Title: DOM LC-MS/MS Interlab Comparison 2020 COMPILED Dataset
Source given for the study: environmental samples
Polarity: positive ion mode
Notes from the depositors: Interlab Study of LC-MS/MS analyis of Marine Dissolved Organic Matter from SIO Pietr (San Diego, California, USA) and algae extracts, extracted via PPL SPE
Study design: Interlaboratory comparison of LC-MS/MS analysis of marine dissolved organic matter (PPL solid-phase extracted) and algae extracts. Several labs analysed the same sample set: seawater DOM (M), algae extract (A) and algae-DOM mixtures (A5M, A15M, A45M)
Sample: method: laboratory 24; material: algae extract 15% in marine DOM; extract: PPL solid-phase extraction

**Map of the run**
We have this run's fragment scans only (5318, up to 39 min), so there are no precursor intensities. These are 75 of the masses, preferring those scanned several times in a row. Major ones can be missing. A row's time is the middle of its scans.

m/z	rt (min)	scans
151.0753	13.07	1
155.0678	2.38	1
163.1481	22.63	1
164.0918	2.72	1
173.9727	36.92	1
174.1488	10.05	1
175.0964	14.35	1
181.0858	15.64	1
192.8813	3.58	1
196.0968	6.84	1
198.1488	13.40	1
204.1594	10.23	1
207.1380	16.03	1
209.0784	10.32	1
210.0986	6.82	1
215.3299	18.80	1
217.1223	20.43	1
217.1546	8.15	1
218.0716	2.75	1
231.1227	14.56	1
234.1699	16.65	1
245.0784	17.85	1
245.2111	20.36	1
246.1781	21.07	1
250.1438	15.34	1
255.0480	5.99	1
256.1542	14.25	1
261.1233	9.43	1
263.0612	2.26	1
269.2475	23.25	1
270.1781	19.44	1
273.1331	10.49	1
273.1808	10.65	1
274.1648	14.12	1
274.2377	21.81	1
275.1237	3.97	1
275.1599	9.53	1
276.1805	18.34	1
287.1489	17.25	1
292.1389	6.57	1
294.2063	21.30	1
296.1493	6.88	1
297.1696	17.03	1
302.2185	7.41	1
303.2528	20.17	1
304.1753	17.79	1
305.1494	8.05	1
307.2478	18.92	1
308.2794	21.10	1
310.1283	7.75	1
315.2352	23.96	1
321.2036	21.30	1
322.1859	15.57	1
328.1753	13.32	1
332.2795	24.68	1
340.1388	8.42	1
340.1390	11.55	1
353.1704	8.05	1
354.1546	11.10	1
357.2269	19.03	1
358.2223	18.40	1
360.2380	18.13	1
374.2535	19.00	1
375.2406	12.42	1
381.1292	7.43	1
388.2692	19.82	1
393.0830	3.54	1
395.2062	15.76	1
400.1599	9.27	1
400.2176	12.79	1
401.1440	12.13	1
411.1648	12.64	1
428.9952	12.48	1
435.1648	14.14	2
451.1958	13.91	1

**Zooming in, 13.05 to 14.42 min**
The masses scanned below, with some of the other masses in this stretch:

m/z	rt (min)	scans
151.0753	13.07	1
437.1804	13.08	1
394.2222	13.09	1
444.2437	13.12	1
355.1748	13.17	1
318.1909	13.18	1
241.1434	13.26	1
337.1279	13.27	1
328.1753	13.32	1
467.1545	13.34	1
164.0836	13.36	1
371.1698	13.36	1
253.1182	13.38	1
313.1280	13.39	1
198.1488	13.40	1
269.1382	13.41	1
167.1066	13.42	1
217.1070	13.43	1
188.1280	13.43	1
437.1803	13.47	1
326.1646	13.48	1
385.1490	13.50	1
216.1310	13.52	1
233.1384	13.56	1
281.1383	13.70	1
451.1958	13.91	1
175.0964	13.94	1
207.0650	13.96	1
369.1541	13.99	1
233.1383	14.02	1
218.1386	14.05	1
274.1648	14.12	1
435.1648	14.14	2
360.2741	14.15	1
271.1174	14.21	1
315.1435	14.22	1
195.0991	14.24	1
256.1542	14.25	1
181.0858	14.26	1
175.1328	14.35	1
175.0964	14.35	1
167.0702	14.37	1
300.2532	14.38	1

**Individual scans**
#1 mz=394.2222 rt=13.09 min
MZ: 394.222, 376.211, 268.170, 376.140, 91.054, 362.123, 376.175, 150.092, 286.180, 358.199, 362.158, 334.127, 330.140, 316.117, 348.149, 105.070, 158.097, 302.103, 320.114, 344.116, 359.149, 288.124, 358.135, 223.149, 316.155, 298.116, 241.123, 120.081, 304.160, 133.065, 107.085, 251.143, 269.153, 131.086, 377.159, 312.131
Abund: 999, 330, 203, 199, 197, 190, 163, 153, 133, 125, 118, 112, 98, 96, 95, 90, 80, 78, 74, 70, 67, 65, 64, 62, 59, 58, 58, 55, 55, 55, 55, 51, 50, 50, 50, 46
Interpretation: Tentative composition C21H32NO6+. This spectrum alone may not be enough to confirm it.

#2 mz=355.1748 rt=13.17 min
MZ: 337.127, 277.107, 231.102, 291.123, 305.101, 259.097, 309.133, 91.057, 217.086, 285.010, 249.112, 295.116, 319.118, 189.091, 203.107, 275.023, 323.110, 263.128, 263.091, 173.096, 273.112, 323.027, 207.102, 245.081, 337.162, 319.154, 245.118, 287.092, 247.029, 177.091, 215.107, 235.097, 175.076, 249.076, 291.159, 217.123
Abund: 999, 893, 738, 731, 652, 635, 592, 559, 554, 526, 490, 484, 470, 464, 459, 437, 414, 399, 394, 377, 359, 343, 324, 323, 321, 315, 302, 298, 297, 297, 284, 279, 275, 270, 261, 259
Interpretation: Ion C18H27O7+, likely [M+H]+ of C18H26O7; structure open.
Peak formulas, by exact mass:
173.096: C12H13O+
175.076: C11H11O2+
177.091: C11H13O2+
189.091: C12H13O2+
203.107: C13H15O2+
207.102: C12H15O3+
217.123: C14H17O2+
235.097: C13H15O4+
245.118: C15H17O3+
249.112: C14H17O4+
259.097: C15H15O4+
263.128: C15H19O4+
273.112: C16H17O4+
277.107: C15H17O5+
291.123: C16H19O5+
291.159: C17H23O4+
309.133: C16H21O6+
319.154: C18H23O5+

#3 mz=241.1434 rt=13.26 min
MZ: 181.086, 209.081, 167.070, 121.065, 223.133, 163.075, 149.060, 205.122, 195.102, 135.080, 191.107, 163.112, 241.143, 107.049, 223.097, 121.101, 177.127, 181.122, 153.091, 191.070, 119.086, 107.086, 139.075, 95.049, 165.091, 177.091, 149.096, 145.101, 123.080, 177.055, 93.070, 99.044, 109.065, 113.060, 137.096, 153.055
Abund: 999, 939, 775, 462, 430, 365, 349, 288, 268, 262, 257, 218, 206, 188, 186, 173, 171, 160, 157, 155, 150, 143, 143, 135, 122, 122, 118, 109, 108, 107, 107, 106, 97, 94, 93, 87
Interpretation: Ion C13H21O4+, likely [M+H]+ of C13H20O4; structure open.
Peak formulas, by exact mass:
93.070: C7H9+
95.049: C6H7O+
99.044: C5H7O2+
107.049: C7H7O+
107.086: C8H11+
109.065: C7H9O+
113.060: C6H9O2+
119.086: C9H11+
121.065: C8H9O+
121.101: C9H13+
123.080: C8H11O+
135.080: C9H11O+
137.096: C9H13O+
139.075: C8H11O2+
145.101: C11H13+
149.096: C10H13O+
153.055: C8H9O3+
153.091: C9H13O2+
163.075: C10H11O2+
163.112: C11H15O+
165.091: C10H13O2+
167.070: C9H11O3+
177.091: C11H13O2+
177.127: C12H17O+
181.086: C10H13O3+
181.122: C11H17O2+
191.107: C12H15O2+
195.102: C11H15O3+
205.122: C13H17O2+
223.133: C13H19O3+
241.143: precursor

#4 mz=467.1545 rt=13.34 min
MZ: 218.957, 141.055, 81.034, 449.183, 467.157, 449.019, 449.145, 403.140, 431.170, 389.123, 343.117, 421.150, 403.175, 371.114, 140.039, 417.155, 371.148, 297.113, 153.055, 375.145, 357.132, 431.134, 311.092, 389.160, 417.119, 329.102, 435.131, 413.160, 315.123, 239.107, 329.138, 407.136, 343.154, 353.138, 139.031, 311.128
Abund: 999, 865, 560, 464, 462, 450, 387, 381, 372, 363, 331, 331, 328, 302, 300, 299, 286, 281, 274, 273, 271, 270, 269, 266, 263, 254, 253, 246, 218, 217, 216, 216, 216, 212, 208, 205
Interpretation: Ion C22H27O11+, likely [M+H]+ of C22H26O11; structure open.
Peak formulas, by exact mass:
81.034: C5H5O+
141.055: C7H9O3+
153.055: C8H9O3+
239.107: C16H15O2+
297.113: C18H17O4+
311.128: C19H19O4+
315.123: C18H19O5+
329.102: C18H17O6+
329.138: C19H21O5+
343.117: C19H19O6+
343.154: C20H23O5+
353.138: C21H21O5+
371.114: C20H19O7+
371.148: C21H23O6+
389.123: C20H21O8+
389.160: C21H25O7+
403.140: C21H23O8+
417.119: C21H21O9+
421.150: C21H25O9+
431.134: C22H23O9+
449.145: C22H25O10+
467.157: precursor

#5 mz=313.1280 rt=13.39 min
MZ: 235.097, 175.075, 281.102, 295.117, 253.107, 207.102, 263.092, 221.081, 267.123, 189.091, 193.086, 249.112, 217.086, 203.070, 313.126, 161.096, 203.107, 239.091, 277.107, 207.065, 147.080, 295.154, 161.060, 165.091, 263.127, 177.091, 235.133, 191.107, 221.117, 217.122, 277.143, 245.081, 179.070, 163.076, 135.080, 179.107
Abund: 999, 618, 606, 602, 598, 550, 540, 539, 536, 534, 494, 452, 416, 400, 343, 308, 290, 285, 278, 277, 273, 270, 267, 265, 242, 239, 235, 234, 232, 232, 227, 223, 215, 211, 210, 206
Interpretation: Ion C15H21O7+, likely [M+H]+ of C15H20O7; structure open.
Peak formulas, by exact mass:
135.080: C9H11O+
147.080: C10H11O+
161.060: C10H9O2+
161.096: C11H13O+
163.076: C10H11O2+
165.091: C10H13O2+
175.075: C11H11O2+
177.091: C11H13O2+
179.070: C10H11O3+
179.107: C11H15O2+
189.091: C12H13O2+
191.107: C12H15O2+
193.086: C11H13O3+
203.070: C12H11O3+
203.107: C13H15O2+
207.065: C11H11O4+
207.102: C12H15O3+
217.086: C13H13O3+
217.122: C14H17O2+
221.081: C12H13O4+
221.117: C13H17O3+
235.097: C13H15O4+
235.133: C14H19O3+
239.091: C12H15O5+
245.081: C14H13O4+
249.112: C14H17O4+
253.107: C13H17O5+
263.092: C14H15O5+
267.123: C14H19O5+
277.107: C15H17O5+
281.102: C14H17O6+
295.117: C15H19O6+
313.126: precursor

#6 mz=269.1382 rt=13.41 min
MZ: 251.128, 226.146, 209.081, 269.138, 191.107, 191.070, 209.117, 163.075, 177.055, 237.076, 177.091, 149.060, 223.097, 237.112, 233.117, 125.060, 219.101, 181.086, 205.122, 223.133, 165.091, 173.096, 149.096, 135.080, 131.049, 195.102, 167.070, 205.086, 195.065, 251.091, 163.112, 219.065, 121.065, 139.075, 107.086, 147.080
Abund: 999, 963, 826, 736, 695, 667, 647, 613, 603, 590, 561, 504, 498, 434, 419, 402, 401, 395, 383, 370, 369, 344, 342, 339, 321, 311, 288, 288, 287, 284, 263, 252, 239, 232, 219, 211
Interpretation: Ion C14H21O5+, likely [M+H]+ of C14H20O5; structure open.
Peak formulas, by exact mass:
107.086: C8H11+
121.065: C8H9O+
125.060: C7H9O2+
131.049: C9H7O+
135.080: C9H11O+
139.075: C8H11O2+
147.080: C10H11O+
149.060: C9H9O2+
149.096: C10H13O+
163.075: C10H11O2+
163.112: C11H15O+
165.091: C10H13O2+
167.070: C9H11O3+
173.096: C12H13O+
177.091: C11H13O2+
181.086: C10H13O3+
191.070: C11H11O3+
191.107: C12H15O2+
195.065: C10H11O4+
195.102: C11H15O3+
205.086: C12H13O3+
205.122: C13H17O2+
209.081: C11H13O4+
209.117: C12H17O3+
219.101: C13H15O3+
223.097: C12H15O4+
223.133: C13H19O3+
233.117: C14H17O3+
237.112: C13H17O4+
251.128: C14H19O4+
269.138: precursor

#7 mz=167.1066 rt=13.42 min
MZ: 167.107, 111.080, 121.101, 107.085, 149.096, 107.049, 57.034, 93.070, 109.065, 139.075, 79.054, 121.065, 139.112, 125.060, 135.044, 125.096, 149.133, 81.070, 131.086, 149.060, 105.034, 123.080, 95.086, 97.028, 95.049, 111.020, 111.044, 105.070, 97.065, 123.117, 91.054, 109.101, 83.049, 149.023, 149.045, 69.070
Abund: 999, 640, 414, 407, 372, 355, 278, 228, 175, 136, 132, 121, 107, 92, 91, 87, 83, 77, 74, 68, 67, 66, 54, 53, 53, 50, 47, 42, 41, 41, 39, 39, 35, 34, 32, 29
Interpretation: The ion is C10H15O2+.
Peak formulas, by exact mass:
57.034: C3H5O+
69.070: C5H9+
79.054: C6H7+
81.070: C6H9+
83.049: C5H7O+
91.054: C7H7+
93.070: C7H9+
95.049: C6H7O+
95.086: C7H11+
97.028: C5H5O2+
97.065: C6H9O+
105.034: C7H5O+
105.070: C8H9+
107.049: C7H7O+
107.085: C8H11+
109.065: C7H9O+
109.101: C8H13+
111.044: C6H7O2+
111.080: C7H11O+
121.065: C8H9O+
121.101: C9H13+
123.080: C8H11O+
123.117: C9H15+
125.060: C7H9O2+
125.096: C8H13O+
131.086: C10H11+
139.075: C8H11O2+
139.112: C9H15O+
149.096: C10H13O+
167.107: precursor

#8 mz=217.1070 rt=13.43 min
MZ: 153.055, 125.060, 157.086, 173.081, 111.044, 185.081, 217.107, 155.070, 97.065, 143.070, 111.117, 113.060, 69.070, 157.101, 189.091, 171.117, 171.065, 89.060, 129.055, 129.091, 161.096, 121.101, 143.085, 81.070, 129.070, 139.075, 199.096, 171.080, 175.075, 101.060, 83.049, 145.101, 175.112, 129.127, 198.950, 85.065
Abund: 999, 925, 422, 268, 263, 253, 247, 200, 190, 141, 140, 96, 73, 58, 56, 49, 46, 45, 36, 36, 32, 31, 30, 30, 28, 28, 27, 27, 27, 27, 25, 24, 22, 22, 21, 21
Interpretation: Ion C10H17O5+, likely [M+H]+ of C10H16O5; structure open.
Peak formulas, by exact mass:
69.070: C5H9+
89.060: C4H9O2+
97.065: C6H9O+
111.044: C6H7O2+
111.117: C8H15+
113.060: C6H9O2+
125.060: C7H9O2+
143.070: C7H11O3+
153.055: C8H9O3+
155.070: C8H11O3+
157.086: C8H13O3+
171.065: C8H11O4+
173.081: C8H13O4+
185.081: C9H13O4+
217.107: precursor
Chance of each structure for C10H16O5 [M+H]+:
dimethyl 4-oxooctanedioate, COC(=O)CCCC(=O)CCC(=O)OC: 0.06
dimethyl 3-acetylhexanedioate, COC(=O)CCC(CC(=O)OC)C(C)=O: 0.04
not listed: 0.90

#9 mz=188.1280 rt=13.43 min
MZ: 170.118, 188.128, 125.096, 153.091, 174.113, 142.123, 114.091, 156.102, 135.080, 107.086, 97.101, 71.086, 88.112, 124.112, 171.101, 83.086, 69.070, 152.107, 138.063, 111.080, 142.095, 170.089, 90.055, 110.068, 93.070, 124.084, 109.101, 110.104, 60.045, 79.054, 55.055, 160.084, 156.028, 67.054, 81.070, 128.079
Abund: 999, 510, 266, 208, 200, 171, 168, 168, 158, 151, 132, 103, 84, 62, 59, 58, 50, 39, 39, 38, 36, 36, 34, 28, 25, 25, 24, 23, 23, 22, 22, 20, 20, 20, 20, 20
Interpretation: Ion C9H18NO3+, likely [M+H]+ of C9H17NO3; structure open. Class: Fatty Acyls.
Peak formulas, by exact mass:
69.070: C5H9+
71.086: C5H11+
83.086: C6H11+
88.112: C5H14N+
97.101: C7H13+
107.086: C8H11+
114.091: C6H12NO+
124.112: C8H14N+
125.096: C8H13O+
135.080: C9H11O+
142.123: C8H16NO+
153.091: C9H13O2+
156.102: C8H14NO2+
170.118: C9H16NO2+
171.101: C9H15O3+
174.113: C8H16NO3+
188.128: precursor
Chance of each structure for C9H17NO3 [M+H]+:
9-amino-9-oxononanoic acid, NC(=O)CCCCCCCC(=O)O: 0.31
8-amino-7-oxononanoic acid, CC(N)C(=O)CCCCCC(=O)O: 0.07
8-amino-2-methyl-8-oxooctanoic acid, CC(CCCCCC(N)=O)C(=O)O: 0.05
not listed: 0.57

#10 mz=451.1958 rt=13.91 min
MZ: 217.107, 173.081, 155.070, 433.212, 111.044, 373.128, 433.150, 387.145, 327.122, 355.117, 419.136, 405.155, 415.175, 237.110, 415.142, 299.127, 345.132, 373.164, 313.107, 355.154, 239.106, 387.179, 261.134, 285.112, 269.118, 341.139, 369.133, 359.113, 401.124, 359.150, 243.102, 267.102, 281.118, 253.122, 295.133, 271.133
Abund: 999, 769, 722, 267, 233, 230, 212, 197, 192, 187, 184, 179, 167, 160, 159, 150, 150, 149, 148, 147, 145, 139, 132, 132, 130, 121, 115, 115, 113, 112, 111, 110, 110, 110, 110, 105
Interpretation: Tentative composition C23H31O9+.
Peak formulas, by exact mass:
111.044: C6H7O2+
155.070: C8H11O3+
173.081: C8H13O4+
217.107: C10H17O5+
239.106: C16H15O2+
243.102: C15H15O3+
253.122: C17H17O2+
261.134: C12H21O6+
269.118: C17H17O3+
271.133: C17H19O3+
285.112: C17H17O4+
299.127: C18H19O4+
341.139: C20H21O5+
355.117: C20H19O6+
355.154: C21H23O5+
359.150: C20H23O6+
369.133: C21H21O6+
373.128: C20H21O7+
373.164: C21H25O6+
387.145: C21H23O7+
405.155: C21H25O8+
415.175: C23H27O7+

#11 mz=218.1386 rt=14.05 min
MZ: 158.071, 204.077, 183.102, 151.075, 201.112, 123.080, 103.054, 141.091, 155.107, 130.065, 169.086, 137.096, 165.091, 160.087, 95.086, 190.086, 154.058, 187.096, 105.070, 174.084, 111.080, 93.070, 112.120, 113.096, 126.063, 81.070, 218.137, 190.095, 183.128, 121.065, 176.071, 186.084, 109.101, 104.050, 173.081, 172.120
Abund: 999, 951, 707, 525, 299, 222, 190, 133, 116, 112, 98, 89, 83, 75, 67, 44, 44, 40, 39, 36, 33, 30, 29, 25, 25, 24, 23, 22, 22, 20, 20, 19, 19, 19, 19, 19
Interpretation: Ion C10H20NO4+, likely [M+NH4]+ of C10H16O4; structure open.
Peak formulas, by exact mass:
95.086: C7H11+
103.054: C8H7+
123.080: C8H11O+
137.096: C9H13O+
141.091: C8H13O2+
151.075: C9H11O2+
155.107: C9H15O2+
165.091: C10H13O2+
169.086: C9H13O3+
183.102: C10H15O3+
201.112: C10H17O4+
218.137: precursor

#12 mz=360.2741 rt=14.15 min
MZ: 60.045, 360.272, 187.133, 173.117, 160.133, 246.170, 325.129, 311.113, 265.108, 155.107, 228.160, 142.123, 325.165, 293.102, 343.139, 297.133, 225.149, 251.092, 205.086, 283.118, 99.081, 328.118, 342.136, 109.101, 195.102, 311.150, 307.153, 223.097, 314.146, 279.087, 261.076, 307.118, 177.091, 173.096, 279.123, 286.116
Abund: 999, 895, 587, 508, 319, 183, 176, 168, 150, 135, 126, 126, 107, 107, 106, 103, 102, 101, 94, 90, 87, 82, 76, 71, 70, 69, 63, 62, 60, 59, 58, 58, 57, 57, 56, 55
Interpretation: Ranked ion formulas (unconfirmed): C19H38NO5+, score 0.91. If right, neutral C19H37NO5, [M+H]+. Assuming C19H38NO5+: peaks explained: 246.170 C12H24NO4+, 228.160 C12H22NO3+, 195.102 C11H15O3+, 187.133 C10H19O3+, 177.091 C11H13O2+, 173.117 C9H17O3+, 173.096 C12H13O+, 160.133 C8H18NO2+, 155.107 C9H15O2+, 142.123 C8H16NO+, 109.101 C8H13+, 99.081 C6H11O+, 60.045 C2H6NO+.

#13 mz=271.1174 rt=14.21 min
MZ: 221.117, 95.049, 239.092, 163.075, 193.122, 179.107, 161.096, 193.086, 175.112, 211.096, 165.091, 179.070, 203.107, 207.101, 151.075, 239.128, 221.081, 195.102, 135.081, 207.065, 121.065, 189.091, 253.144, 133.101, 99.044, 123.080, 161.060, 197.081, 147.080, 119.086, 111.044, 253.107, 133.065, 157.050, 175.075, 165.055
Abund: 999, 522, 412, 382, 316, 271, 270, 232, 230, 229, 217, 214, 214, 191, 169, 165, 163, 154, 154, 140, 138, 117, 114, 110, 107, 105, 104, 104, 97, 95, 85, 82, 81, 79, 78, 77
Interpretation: Ion C13H19O6+, likely [M+H]+ of C13H18O6; structure open.
Peak formulas, by exact mass:
95.049: C6H7O+
99.044: C5H7O2+
111.044: C6H7O2+
119.086: C9H11+
121.065: C8H9O+
123.080: C8H11O+
133.065: C9H9O+
133.101: C10H13+
135.081: C9H11O+
147.080: C10H11O+
151.075: C9H11O2+
157.050: C7H9O4+
161.060: C10H9O2+
161.096: C11H13O+
163.075: C10H11O2+
165.055: C9H9O3+
165.091: C10H13O2+
175.075: C11H11O2+
175.112: C12H15O+
179.070: C10H11O3+
179.107: C11H15O2+
189.091: C12H13O2+
193.086: C11H13O3+
193.122: C12H17O2+
195.102: C11H15O3+
197.081: C10H13O4+
207.065: C11H11O4+
207.101: C12H15O3+
211.096: C11H15O4+
221.081: C12H13O4+
239.092: C12H15O5+
253.107: C13H17O5+

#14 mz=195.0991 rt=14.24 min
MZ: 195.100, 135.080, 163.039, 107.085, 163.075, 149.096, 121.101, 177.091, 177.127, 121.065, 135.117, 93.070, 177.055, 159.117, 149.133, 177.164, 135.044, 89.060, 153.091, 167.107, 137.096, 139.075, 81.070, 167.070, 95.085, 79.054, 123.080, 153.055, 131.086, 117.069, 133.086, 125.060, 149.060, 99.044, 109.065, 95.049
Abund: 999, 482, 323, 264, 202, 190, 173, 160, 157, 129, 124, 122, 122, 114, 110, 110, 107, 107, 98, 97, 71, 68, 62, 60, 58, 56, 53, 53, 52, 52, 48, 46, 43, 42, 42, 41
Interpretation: Ion C9H16NaO3+, likely [M+Na]+ of C9H16O3; structure open.

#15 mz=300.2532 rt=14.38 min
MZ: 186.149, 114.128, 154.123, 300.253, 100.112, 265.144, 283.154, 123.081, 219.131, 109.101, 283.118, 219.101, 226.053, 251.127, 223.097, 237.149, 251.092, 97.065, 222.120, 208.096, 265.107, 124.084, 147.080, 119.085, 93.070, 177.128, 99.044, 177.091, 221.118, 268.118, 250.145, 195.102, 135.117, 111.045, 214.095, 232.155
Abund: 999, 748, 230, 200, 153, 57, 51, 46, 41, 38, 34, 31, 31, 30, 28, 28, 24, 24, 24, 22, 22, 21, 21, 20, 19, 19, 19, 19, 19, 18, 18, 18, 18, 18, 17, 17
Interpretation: Tentative composition C17H34NO3+.
Peak formulas, by exact mass:
100.112: C6H14N+
114.128: C7H16N+
123.081: C8H11O+
154.123: C9H16NO+
186.149: C10H20NO2+
300.253: precursor

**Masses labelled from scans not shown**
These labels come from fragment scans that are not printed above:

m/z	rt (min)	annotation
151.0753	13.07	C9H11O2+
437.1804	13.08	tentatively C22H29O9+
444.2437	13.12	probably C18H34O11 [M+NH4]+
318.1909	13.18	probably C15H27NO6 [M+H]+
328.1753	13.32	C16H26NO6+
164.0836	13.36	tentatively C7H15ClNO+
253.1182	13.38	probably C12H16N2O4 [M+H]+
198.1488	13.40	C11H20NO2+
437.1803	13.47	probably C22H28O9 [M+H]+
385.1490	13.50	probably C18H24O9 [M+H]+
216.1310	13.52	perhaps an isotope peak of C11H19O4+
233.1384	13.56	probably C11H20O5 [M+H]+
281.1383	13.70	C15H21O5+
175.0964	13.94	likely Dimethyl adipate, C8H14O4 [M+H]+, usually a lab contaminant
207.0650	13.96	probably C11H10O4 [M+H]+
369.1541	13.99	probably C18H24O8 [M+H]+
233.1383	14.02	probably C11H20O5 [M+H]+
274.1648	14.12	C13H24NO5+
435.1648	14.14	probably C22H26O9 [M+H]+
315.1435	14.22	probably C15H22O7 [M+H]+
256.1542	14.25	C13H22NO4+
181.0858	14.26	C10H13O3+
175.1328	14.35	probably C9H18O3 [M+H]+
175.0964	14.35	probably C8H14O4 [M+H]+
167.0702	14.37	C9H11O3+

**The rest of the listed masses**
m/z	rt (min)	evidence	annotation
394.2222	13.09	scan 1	tentatively C21H32NO6+
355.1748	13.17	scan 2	probably C18H26O7 [M+H]+
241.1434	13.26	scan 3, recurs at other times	probably C13H20O4 [M+H]+ (perhaps background, or a peak's tail)
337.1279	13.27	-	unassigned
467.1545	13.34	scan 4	probably C22H26O11 [M+H]+
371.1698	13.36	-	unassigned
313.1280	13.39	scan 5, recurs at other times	probably C15H20O7 [M+H]+ (perhaps background, or a peak's tail)
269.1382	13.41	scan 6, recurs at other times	probably C14H20O5 [M+H]+ (perhaps background, or a peak's tail)
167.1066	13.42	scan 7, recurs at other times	C10H15O2+ (perhaps background, or a peak's tail)
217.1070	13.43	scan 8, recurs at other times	probably C10H16O5 [M+H]+ (perhaps background, or a peak's tail)
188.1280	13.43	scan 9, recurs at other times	probably C9H17NO3 [M+H]+ (perhaps background, or a peak's tail)
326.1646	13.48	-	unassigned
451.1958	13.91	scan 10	tentatively C23H31O9+
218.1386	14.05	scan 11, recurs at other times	probably C10H16O4 [M+NH4]+ (perhaps background, or a peak's tail)
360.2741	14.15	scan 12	unassigned
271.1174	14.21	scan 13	probably C13H18O6 [M+H]+
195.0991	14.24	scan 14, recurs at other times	probably C9H16O3 [M+Na]+ (perhaps background, or a peak's tail)
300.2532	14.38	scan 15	tentatively C17H34NO3+